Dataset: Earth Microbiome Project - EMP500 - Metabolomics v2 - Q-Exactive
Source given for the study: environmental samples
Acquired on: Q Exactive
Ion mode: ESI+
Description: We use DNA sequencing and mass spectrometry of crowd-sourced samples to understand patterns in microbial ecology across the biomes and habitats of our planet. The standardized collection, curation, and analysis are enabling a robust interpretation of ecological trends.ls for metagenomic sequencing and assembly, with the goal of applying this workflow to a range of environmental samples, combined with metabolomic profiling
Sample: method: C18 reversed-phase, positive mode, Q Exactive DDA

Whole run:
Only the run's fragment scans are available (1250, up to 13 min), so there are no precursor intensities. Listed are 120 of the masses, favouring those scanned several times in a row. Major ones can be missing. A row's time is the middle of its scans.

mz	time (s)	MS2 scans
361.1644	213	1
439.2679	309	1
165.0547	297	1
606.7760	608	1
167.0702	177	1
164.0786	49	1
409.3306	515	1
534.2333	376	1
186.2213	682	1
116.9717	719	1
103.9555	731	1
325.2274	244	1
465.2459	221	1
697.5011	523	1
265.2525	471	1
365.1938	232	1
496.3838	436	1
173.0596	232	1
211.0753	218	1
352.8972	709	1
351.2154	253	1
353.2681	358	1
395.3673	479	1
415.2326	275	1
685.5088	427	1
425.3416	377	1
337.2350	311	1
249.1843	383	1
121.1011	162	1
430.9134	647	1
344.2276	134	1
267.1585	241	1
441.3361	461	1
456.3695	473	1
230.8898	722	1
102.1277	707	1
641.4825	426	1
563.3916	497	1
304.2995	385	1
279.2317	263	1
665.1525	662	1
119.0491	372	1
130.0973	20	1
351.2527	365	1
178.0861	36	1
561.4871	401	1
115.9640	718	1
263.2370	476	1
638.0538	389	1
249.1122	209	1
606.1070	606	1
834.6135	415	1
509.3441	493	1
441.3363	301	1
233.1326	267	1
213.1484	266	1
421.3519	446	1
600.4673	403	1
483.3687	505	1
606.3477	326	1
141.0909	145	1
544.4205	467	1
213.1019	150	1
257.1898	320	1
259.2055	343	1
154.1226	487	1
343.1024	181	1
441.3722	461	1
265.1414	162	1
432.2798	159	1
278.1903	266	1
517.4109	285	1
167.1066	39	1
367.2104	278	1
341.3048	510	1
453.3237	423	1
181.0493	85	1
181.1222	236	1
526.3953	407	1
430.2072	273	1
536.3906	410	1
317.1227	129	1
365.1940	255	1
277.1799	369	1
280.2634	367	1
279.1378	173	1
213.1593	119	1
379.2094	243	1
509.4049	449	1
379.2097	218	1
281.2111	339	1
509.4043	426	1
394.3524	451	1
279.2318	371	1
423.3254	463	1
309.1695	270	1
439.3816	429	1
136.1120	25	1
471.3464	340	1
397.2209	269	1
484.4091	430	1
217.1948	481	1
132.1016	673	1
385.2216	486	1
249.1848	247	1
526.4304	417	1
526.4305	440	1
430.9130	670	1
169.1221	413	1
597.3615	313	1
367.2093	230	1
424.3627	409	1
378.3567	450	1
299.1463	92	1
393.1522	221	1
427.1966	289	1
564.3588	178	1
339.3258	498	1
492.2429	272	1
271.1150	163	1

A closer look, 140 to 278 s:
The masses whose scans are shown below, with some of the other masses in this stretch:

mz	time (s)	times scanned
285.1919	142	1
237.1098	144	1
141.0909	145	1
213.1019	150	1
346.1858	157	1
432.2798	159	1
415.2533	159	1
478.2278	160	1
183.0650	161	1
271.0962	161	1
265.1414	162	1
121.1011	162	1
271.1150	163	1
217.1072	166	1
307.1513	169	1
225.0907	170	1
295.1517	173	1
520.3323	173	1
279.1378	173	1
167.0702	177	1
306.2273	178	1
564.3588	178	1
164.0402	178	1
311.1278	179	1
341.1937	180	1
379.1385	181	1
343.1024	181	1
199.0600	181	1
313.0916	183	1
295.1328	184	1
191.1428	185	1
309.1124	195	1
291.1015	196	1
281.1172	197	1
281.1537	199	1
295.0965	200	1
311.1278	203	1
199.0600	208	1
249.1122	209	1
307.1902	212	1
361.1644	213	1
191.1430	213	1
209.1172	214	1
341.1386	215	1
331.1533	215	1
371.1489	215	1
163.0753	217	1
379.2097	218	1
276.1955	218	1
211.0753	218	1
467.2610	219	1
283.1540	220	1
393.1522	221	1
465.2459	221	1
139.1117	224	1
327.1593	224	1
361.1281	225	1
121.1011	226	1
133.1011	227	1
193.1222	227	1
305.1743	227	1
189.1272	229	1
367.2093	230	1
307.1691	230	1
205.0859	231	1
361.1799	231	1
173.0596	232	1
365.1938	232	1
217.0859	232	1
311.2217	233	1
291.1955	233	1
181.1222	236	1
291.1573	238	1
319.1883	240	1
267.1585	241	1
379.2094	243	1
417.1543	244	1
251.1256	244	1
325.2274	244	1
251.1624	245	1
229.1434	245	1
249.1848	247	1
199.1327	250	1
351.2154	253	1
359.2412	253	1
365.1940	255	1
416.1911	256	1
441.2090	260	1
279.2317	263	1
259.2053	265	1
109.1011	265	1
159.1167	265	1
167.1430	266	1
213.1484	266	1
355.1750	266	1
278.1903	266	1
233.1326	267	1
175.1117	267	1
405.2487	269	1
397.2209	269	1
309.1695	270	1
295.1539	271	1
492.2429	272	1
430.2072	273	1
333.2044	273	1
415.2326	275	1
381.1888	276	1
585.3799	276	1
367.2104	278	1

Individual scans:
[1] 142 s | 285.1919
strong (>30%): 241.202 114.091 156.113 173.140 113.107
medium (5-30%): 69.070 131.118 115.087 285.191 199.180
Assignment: Likely formula C13H24N4O3 ([M+H]+, ion C13H25N4O3+). A better scan would help confirm this.
Peaks: 69.070 C5H9+ | 113.107 C6H13N2+ | 114.091 C6H12NO+ | 115.087 C5H11N2O+ | 131.118 C6H15N2O+ | 156.113 C7H14N3O+ | 173.140 C7H17N4O+ | 199.180 C11H23N2O+ (C2H2N2O2 lost) | 241.202 C12H25N4O+ (CO2 lost) | 285.191 precursor

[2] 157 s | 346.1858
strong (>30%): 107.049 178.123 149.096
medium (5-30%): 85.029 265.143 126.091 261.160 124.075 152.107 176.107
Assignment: The ion is C16H28NO7+.
Peaks: 85.029 C4H5O2+ | 107.049 C7H7O+ | 149.096 C10H13O+ | 152.107 C9H14NO+ | 176.107 C11H14NO+ | 178.123 C11H16NO+ | 265.143 C15H21O4+

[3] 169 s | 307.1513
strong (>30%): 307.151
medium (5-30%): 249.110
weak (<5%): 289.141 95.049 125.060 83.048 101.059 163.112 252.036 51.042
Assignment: Likely formula C15H24O5 ([M+Na]+, ion C15H24NaO5+).
Peaks: 83.048 C5H7O+ | 95.049 C6H7O+ | 101.059 C5H9O2+ | 125.060 C7H9O2+ | 163.112 C11H15O+ | 249.110 C12H18NaO4+ (C3H6O lost) | 289.141 C15H22NaO4+ (H2O lost) | 307.151 precursor
Possible structures for C15H24O5 [M+Na]+ (probability): 26% CCCC1CC2OC(C)(C)OC2C=CC(O)CC(=O)O1 | 8% Dihydroartemisinin, CC1CCC2C(C)C(O)OC3OC4(C)CCC1C32OO4 | 7% CC(=O)CC(O)C1(C)CCC2OC(C)(C=O)CCC2O1 | 59% something else

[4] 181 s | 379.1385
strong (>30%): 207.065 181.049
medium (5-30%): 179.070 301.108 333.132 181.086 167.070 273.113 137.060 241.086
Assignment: Likely formula C19H22O8 ([M+H]+, ion C19H23O8+).
Peaks: 137.060 C8H9O2+ | 167.070 C9H11O3+ | 179.070 C10H11O3+ | 181.049 C9H9O4+ | 181.086 C10H13O3+ | 207.065 C11H11O4+ | 241.086 C15H13O3+ | 333.132 C18H21O6+ (CH2O2 lost)
Possible structures for C19H22O8 [M+H]+ (probability): 19% COc1cc(C(=O)C(CO)c2cc(OC)c(O)c(OC)c2)cc(OC)c1O | 7% COc1cc(C(=O)C(CO)Oc2c(OC)cccc2OC)cc(OC)c1O | 74% something else

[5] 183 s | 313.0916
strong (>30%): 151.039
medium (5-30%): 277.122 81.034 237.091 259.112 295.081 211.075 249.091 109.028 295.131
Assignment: Best ion formula, uncertain: C14H17O8+.
Peaks: 81.034 C5H5O+ | 109.028 C6H5O2+ | 151.039 C8H7O3+ | 295.081 C14H15O7+ (H2O lost)

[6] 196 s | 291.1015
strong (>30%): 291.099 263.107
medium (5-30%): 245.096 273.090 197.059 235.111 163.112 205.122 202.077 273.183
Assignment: Losses from the precursor: H2O to 273.090, CO to 263.107, CH2O2 to 245.096. Formula candidates: C19H15O3+ 0.94. Assuming C19H15O3+: peaks explained: 273.090 C19H13O2+, 263.107 C18H15O2+, 245.096 C18H13O+, 235.111 C17H15O+, 197.059 C13H9O2+. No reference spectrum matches.

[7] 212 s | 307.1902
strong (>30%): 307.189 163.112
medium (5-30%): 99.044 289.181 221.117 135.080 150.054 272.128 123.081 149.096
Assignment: The ion is C18H27O4+.
Peaks: 99.044 C5H7O2+ | 123.081 C8H11O+ | 135.080 C9H11O+ | 149.096 C10H13O+ | 163.112 C11H15O+ | 221.117 C13H17O3+ (C5H10O lost) | 289.181 C18H25O3+ (H2O lost) | 307.189 precursor

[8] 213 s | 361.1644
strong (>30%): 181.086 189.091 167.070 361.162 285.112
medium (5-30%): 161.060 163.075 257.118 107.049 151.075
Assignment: The ion is C20H25O6+.
Peaks: 107.049 C7H7O+ | 151.075 C9H11O2+ | 161.060 C10H9O2+ | 163.075 C10H11O2+ | 167.070 C9H11O3+ | 181.086 C10H13O3+ | 189.091 C12H13O2+ | 257.118 C16H17O3+ | 285.112 C17H17O4+ (C3H8O2 lost) | 361.162 precursor

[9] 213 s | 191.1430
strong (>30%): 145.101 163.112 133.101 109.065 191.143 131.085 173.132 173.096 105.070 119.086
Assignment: The ion is C13H19O+.
Peaks: 105.070 C8H9+ (C5H10O lost) | 109.065 C7H9O+ (C6H10 lost) | 119.086 C9H11+ (C4H8O lost) | 131.085 C10H11+ (C3H8O lost) | 133.101 C10H13+ (C3H6O lost) | 145.101 C11H13+ (C2H6O lost) | 163.112 C11H15O+ (C2H4 lost) | 173.132 C13H17+ (H2O lost) | 191.143 precursor

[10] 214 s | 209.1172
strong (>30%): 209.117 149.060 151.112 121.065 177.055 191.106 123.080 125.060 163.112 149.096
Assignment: The ion is C12H17O3+.
Peaks: 121.065 C8H9O+ (C4H8O2 lost) | 123.080 C8H11O+ (C4H6O2 lost) | 125.060 C7H9O2+ (C5H8O lost) | 149.060 C9H9O2+ (C3H8O lost) | 149.096 C10H13O+ (C2H4O2 lost) | 151.112 C10H15O+ (C2H2O2 lost) | 163.112 C11H15O+ (CH2O2 lost) | 191.106 C12H15O2+ (H2O lost) | 209.117 precursor

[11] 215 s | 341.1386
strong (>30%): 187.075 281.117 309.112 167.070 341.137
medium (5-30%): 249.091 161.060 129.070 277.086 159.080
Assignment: The ion is C20H21O5+.
Peaks: 129.070 C10H9+ | 159.080 C11H11O+ | 161.060 C10H9O2+ | 167.070 C9H11O3+ | 187.075 C12H11O2+ | 249.091 C17H13O2+ (C3H8O3 lost) | 277.086 C18H13O3+ | 281.117 C18H17O3+ (C2H4O2 lost) | 309.112 C19H17O4+ (CH4O lost) | 341.137 precursor

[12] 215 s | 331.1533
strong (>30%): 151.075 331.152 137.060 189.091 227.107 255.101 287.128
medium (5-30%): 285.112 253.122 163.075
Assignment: The ion is C19H23O5+.
Peaks: 137.060 C8H9O2+ | 151.075 C9H11O2+ | 163.075 C10H11O2+ | 189.091 C12H13O2+ | 227.107 C15H15O2+ | 253.122 C17H17O2+ (C2H6O3 lost) | 255.101 C16H15O3+ (C3H8O2 lost) | 285.112 C17H17O4+ (C2H6O lost) | 287.128 C17H19O4+ (C2H4O lost) | 331.152 precursor

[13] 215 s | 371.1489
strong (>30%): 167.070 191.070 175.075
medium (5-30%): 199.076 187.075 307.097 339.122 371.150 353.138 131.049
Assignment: Best ion formula, uncertain: C21H23O6+.
Peaks: 131.049 C9H7O+ | 167.070 C9H11O3+ | 175.075 C11H11O2+ | 187.075 C12H11O2+ | 191.070 C11H11O3+ | 199.076 C13H11O2+ | 307.097 C19H15O4+ | 339.122 C20H19O5+ (CH4O lost) | 353.138 C21H21O5+ (H2O lost) | 371.150 precursor

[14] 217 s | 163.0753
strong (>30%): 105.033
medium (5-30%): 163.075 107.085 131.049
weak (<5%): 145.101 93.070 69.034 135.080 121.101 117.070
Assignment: The ion is C10H11O2+.
Peaks: 105.033 C7H5O+ (C3H6O lost) | 107.085 C8H11+ (C2O2 lost) | 131.049 C9H7O+ (CH4O lost) | 163.075 precursor

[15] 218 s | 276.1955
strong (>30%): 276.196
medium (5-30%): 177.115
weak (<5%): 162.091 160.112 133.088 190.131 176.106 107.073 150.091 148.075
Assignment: Best ion formula, uncertain: C17H26NO2+.
Peaks: 148.075 C9H10NO+ | 150.091 C9H12NO+ | 160.112 C11H14N+ | 162.091 C10H12NO+ | 176.106 C11H14NO+ | 276.196 precursor

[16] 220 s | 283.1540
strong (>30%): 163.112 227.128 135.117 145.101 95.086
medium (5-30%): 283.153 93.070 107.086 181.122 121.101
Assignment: The ion is C15H23O5+.
Peaks: 93.070 C7H9+ | 95.086 C7H11+ | 107.086 C8H11+ | 121.101 C9H13+ | 135.117 C10H15+ | 145.101 C11H13+ | 163.112 C11H15O+ | 181.122 C11H17O2+ | 227.128 C12H19O4+ (C3H4O lost) | 283.153 precursor

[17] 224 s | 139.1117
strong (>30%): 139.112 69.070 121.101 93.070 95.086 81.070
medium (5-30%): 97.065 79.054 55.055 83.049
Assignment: The ion is C9H15O+.
Peaks: 55.055 C4H7+ (C5H8O lost) | 69.070 C5H9+ (C4H6O lost) | 79.054 C6H7+ (C3H8O lost) | 81.070 C6H9+ (C3H6O lost) | 83.049 C5H7O+ (C4H8 lost) | 93.070 C7H9+ (C2H6O lost) | 95.086 C7H11+ (C2H4O lost) | 97.065 C6H9O+ (C3H6 lost) | 121.101 C9H13+ (H2O lost) | 139.112 precursor

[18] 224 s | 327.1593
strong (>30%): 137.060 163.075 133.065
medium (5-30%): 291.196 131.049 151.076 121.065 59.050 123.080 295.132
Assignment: The ion is C20H23O4+.
Peaks: 59.050 C3H7O+ | 121.065 C8H9O+ | 123.080 C8H11O+ | 131.049 C9H7O+ | 133.065 C9H9O+ | 137.060 C8H9O2+ | 151.076 C9H11O2+ | 163.075 C10H11O2+

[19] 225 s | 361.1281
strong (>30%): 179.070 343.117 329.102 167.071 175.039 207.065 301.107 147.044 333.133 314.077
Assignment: The ion is C19H21O7+.
Peaks: 147.044 C9H7O2+ | 167.071 C9H11O3+ | 175.039 C10H7O3+ | 179.070 C10H11O3+ | 207.065 C11H11O4+ | 301.107 C17H17O5+ (C2H4O2 lost) | 314.077 C17H14O6+• | 329.102 C18H17O6+ (CH4O lost) | 333.133 C18H21O6+ (CO lost) | 343.117 C19H19O6+ (H2O lost)

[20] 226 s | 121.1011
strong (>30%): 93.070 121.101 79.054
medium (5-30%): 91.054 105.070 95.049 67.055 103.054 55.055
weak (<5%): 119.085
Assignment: The ion is C9H13+.
Peaks: 55.055 C4H7+ (C5H6 lost) | 67.055 C5H7+ (C4H6 lost) | 79.054 C6H7+ (C3H6 lost) | 91.054 C7H7+ (C2H6 lost) | 93.070 C7H9+ (C2H4 lost) | 105.070 C8H9+ (CH4 lost) | 121.101 precursor

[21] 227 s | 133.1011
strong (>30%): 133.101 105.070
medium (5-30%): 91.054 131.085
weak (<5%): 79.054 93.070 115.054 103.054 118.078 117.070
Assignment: The ion is C10H13+.
Peaks: 79.054 C6H7+ (C4H6 lost) | 91.054 C7H7+ (C3H6 lost) | 93.070 C7H9+ (C3H4 lost) | 105.070 C8H9+ (C2H4 lost) | 133.101 precursor

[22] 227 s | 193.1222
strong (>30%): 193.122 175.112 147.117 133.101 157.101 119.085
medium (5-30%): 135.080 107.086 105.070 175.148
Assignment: The ion is C12H17O2+.
Peaks: 105.070 C8H9+ (C4H8O2 lost) | 107.086 C8H11+ (C4H6O2 lost) | 119.085 C9H11+ (C3H6O2 lost) | 133.101 C10H13+ (C2H4O2 lost) | 135.080 C9H11O+ (C3H6O lost) | 147.117 C11H15+ (CH2O2 lost) | 157.101 C12H13+ (2 H2O lost) | 175.112 C12H15O+ (H2O lost) | 193.122 precursor

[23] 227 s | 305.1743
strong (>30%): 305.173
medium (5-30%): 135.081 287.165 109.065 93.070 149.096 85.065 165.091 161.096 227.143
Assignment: The ion is C18H25O4+.
Peaks: 85.065 C5H9O+ | 93.070 C7H9+ | 109.065 C7H9O+ | 135.081 C9H11O+ | 149.096 C10H13O+ | 161.096 C11H13O+ | 165.091 C10H13O2+ | 227.143 C16H19O+ (C2H6O3 lost) | 287.165 C18H23O3+ (H2O lost) | 305.173 precursor

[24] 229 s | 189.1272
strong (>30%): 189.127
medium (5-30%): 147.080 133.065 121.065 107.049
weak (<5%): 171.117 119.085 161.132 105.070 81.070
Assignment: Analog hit: a known compound | Cc1ccc2c(c1)C1(C(C)C)CCC2(C)OO1 | [M+H-H2O]+ | delta -26.0157 | -C2H2. That gives C13H17O+. The scaffold is a hypothesis.
Peaks: 81.070 C6H9+ | 105.070 C8H9+ (C5H8O lost) | 119.085 C9H11+ (C4H6O lost) | 121.065 C8H9O+ (C5H8 lost) | 133.065 C9H9O+ (C4H8 lost) | 147.080 C10H11O+ (C3H6 lost) | 161.132 C12H17+ (CO lost) | 171.117 C13H15+ (H2O lost) | 189.127 precursor

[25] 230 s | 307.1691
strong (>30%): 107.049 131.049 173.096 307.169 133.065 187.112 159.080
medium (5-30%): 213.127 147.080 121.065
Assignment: The ion is C21H23O2+.
Peaks: 107.049 C7H7O+ | 121.065 C8H9O+ | 131.049 C9H7O+ | 133.065 C9H9O+ | 147.080 C10H11O+ | 159.080 C11H11O+ | 173.096 C12H13O+ | 187.112 C13H15O+ | 213.127 C15H17O+ (C6H6O lost) | 307.169 precursor

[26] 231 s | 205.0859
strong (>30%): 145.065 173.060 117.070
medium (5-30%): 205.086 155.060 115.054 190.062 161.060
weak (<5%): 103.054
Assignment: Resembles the [M+H-H2O]+ spectrum of Sinapyl alcohol (COc1cc(C=CCO)cc(OC)c1O, m/z 193.0859); the precursor differs by +C. Ion formula C12H13O3+. The scaffold is a hypothesis.
Peaks: 103.054 C8H7+ | 115.054 C9H7+ (C3H6O3 lost) | 117.070 C9H9+ (C3H4O3 lost) | 145.065 C10H9O+ (C2H4O2 lost) | 161.060 C10H9O2+ (C2H4O lost) | 173.060 C11H9O2+ (CH4O lost) | 205.086 precursor

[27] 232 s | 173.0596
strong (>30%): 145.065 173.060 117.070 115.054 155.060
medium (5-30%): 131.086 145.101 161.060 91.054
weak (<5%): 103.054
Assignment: The ion is C11H9O2+.
Peaks: 91.054 C7H7+ (C4H2O2 lost) | 103.054 C8H7+ (C3H2O2 lost) | 115.054 C9H7+ (C2H2O2 lost) | 117.070 C9H9+ (C2O2 lost) | 145.065 C10H9O+ (CO lost) | 173.060 precursor

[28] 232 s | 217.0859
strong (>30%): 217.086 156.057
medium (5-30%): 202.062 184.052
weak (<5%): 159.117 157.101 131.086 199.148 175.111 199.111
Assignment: The ion is C13H13O3+.
Peaks: 131.086 C10H11+ (C3H2O3 lost) | 156.057 C11H8O+• | 184.052 C12H8O2+• | 202.062 C12H10O3+• | 217.086 precursor
Possible structures for C13H12O3 [M+H]+ (probability): 13% COc1ccc2ccccc(=O)c2c1OC (in silico) | 87% something else

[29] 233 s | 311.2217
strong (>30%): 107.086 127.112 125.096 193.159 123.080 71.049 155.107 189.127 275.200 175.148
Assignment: The ion is C18H31O4+.
Peaks: 71.049 C4H7O+ | 107.086 C8H11+ | 123.080 C8H11O+ | 125.096 C8H13O+ | 127.112 C8H15O+ | 155.107 C9H15O2+ | 175.148 C13H19+ | 193.159 C13H21O+ | 275.200 C18H27O2+ (2 H2O lost)

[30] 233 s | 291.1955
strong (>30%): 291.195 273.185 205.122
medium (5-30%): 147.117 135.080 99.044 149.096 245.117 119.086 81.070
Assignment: The ion is C18H27O3+.
Peaks: 81.070 C6H9+ | 99.044 C5H7O2+ | 119.086 C9H11+ | 135.080 C9H11O+ | 147.117 C11H15+ | 149.096 C10H13O+ | 205.122 C13H17O2+ (C5H10O lost) | 273.185 C18H25O2+ (H2O lost) | 291.195 precursor

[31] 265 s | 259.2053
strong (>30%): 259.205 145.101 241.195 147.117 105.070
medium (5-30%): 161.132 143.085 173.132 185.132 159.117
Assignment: The ion is C18H27O+. Likely class: Fatty Acyls.
Peaks: 105.070 C8H9+ | 143.085 C11H11+ | 145.101 C11H13+ | 147.117 C11H15+ | 159.117 C12H15+ | 161.132 C12H17+ (C6H10O lost) | 173.132 C13H17+ (C5H10O lost) | 185.132 C14H17+ (C4H10O lost) | 241.195 C18H25+ (H2O lost) | 259.205 precursor

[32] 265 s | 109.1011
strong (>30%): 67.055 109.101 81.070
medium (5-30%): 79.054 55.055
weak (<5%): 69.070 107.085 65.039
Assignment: The ion is C8H13+.
Peaks: 55.055 C4H7+ (C4H6 lost) | 67.055 C5H7+ (C3H6 lost) | 79.054 C6H7+ (C2H6 lost) | 81.070 C6H9+ (C2H4 lost) | 109.101 precursor

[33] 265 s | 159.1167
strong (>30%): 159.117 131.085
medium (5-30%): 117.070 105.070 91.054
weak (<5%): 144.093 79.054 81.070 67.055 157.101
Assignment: The ion is C12H15+.
Peaks: 67.055 C5H7+ (C7H8 lost) | 79.054 C6H7+ (C6H8 lost) | 81.070 C6H9+ (C6H6 lost) | 91.054 C7H7+ (C5H8 lost) | 105.070 C8H9+ (C4H6 lost) | 117.070 C9H9+ (C3H6 lost) | 131.085 C10H11+ (C2H4 lost) | 144.093 C11H12+• | 159.117 precursor

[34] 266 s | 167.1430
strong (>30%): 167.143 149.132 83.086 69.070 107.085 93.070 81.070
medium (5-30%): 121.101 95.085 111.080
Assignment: The ion is C11H19O+.
Peaks: 69.070 C5H9+ (C6H10O lost) | 81.070 C6H9+ (C5H10O lost) | 83.086 C6H11+ (C5H8O lost) | 93.070 C7H9+ (C4H10O lost) | 95.085 C7H11+ (C4H8O lost) | 107.085 C8H11+ (C3H8O lost) | 111.080 C7H11O+ (C4H8 lost) | 121.101 C9H13+ (C2H6O lost) | 149.132 C11H17+ (H2O lost) | 167.143 precursor

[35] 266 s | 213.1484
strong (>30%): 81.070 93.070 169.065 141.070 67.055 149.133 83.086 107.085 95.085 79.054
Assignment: The ion is C12H21O3+.
Peaks: 67.055 C5H7+ | 79.054 C6H7+ | 81.070 C6H9+ | 83.086 C6H11+ | 93.070 C7H9+ | 95.085 C7H11+ | 107.085 C8H11+ | 149.133 C11H17+ (CH2O2 + H2O lost)

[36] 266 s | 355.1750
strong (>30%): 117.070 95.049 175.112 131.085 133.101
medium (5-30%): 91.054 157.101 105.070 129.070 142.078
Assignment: Likely formula C18H26O7 ([M+H]+, ion C18H27O7+).
Peaks: 91.054 C7H7+ | 95.049 C6H7O+ | 105.070 C8H9+ | 117.070 C9H9+ | 129.070 C10H9+ | 131.085 C10H11+ | 133.101 C10H13+ | 142.078 C11H10+• | 157.101 C12H13+ | 175.112 C12H15O+

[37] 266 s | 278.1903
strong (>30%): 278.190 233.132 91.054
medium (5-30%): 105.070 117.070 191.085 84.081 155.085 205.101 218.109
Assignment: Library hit: Amitriptyline; C20H23N; [M+H]+; C(C=C1c2ccccc2CCc2ccccc21)CN(C)C. No standard was run, so an isomer is possible. Class: Dibenzocycloheptenes.
Peaks: 84.081 C5H10N+ | 91.054 C7H7+ benzyl/tropylium | 105.070 C8H9+ | 117.070 C9H9+ | 155.085 C12H11+ | 191.085 C15H11+ (C5H13N lost) | 205.101 C16H13+ (*C=C1c2ccccc2CCc2ccccc21) | 218.109 C17H14+• | 233.132 C18H17+ (C2H7N lost) | 278.190 precursor

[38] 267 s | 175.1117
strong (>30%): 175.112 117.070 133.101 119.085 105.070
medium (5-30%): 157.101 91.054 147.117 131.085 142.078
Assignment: The ion is C12H15O+.
Peaks: 91.054 C7H7+ (C5H8O lost) | 105.070 C8H9+ (C4H6O lost) | 117.070 C9H9+ (C3H6O lost) | 119.085 C9H11+ (C3H4O lost) | 131.085 C10H11+ (C2H4O lost) | 133.101 C10H13+ (C2H2O lost) | 142.078 C11H10+• | 147.117 C11H15+ (CO lost) | 157.101 C12H13+ (H2O lost) | 175.112 precursor

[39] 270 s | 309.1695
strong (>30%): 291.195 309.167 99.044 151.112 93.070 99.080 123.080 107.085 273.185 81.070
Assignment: Small ions: 151.112 C10H15O+, 123.080 C8H11O+, 107.085 C8H11+, 99.080 C6H11O+, 99.044 C5H7O2+, 93.070 C7H9+, 81.070 C6H9+. No formula scored well. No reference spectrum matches.

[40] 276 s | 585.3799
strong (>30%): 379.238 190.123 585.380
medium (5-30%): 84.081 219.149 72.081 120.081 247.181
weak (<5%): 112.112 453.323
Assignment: Small ions: 120.081 C8H10N+, 84.081 C5H10N+, 72.081 C4H10N+. Formula candidates: C36H49N4O3+ 0.30. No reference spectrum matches.

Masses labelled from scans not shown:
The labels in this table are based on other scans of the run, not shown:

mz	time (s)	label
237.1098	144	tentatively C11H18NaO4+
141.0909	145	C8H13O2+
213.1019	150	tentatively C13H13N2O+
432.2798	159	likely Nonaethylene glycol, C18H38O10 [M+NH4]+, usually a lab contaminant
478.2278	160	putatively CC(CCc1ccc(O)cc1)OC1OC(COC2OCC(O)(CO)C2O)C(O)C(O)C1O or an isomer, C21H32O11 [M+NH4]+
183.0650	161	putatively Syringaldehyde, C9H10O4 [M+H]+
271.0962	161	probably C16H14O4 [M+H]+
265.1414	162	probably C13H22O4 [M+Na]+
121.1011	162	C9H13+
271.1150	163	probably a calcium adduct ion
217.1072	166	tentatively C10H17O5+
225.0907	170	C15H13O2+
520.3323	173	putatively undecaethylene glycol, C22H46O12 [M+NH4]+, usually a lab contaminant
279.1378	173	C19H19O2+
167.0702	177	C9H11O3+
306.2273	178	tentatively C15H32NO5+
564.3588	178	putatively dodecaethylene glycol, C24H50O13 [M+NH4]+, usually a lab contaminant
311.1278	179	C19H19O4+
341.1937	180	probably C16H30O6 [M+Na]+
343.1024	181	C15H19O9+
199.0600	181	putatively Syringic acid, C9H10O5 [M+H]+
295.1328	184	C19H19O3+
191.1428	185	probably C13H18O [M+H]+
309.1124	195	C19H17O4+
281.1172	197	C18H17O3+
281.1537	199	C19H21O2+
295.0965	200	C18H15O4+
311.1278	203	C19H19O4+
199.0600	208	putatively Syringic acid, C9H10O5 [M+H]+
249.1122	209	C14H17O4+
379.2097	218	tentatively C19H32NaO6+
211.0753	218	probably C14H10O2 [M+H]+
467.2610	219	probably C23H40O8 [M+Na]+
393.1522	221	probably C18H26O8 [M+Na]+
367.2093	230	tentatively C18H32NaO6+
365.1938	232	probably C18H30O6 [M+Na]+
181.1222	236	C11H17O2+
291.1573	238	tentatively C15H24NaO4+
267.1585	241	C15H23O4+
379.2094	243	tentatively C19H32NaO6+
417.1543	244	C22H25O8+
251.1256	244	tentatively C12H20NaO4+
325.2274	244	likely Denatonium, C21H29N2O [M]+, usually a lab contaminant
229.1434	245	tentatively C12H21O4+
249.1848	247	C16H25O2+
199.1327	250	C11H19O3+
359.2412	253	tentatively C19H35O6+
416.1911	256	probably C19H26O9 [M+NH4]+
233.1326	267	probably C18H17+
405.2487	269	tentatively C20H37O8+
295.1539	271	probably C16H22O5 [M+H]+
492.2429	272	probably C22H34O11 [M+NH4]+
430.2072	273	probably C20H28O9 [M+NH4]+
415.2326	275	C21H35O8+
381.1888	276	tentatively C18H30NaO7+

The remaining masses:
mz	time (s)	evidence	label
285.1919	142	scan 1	probably C13H24N4O3 [M+H]+
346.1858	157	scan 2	C16H28NO7+
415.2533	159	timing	probably [M+H]+ of the molecule that gives 432.2798 (likely Nonaethylene glycol), usually a lab contaminant
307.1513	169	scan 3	probably C15H24O5 [M+Na]+
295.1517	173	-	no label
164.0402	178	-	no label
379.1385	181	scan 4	probably C19H22O8 [M+H]+
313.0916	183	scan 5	tentatively C14H17O8+
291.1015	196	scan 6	no label
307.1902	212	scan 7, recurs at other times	C18H27O4+ (perhaps background, or a peak's tail)
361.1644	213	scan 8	C20H25O6+
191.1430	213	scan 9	C13H19O+
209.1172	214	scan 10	C12H17O3+
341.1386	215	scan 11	C20H21O5+
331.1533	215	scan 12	C19H23O5+
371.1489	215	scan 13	tentatively C21H23O6+
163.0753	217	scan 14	C10H11O2+
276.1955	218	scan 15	tentatively C17H26NO2+
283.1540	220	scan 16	C15H23O5+
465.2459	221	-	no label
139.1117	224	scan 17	C9H15O+
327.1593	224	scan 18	C20H23O4+
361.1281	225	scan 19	C19H21O7+
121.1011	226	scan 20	C9H13+
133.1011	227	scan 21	C10H13+
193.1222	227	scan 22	C12H17O2+
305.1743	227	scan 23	C18H25O4+
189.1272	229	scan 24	C13H17O+
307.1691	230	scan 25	C21H23O2+
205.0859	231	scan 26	C12H13O3+
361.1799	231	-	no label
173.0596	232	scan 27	C11H9O2+
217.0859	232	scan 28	C13H13O3+
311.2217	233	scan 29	C18H31O4+
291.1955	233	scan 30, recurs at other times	C18H27O3+ (perhaps background, or a peak's tail)
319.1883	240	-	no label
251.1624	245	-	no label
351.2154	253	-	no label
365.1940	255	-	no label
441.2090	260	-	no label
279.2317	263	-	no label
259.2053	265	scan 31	C18H27O+
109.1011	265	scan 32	C8H13+
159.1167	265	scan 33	C12H15+
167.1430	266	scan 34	C11H19O+
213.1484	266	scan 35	C12H21O3+
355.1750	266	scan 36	probably C18H26O7 [M+H]+
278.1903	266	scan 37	putatively Amitriptyline, C20H23N [M+H]+
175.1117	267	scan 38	C12H15O+
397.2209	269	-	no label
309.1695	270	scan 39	no label
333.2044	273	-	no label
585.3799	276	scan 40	no label
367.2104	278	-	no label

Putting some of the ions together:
- At 159 s, 2 masses probably come from one molecule, likely Nonaethylene glycol (C18H38O10), usually a lab contaminant: 432.2798 [M+NH4]+ and 415.2533 [M+H]+.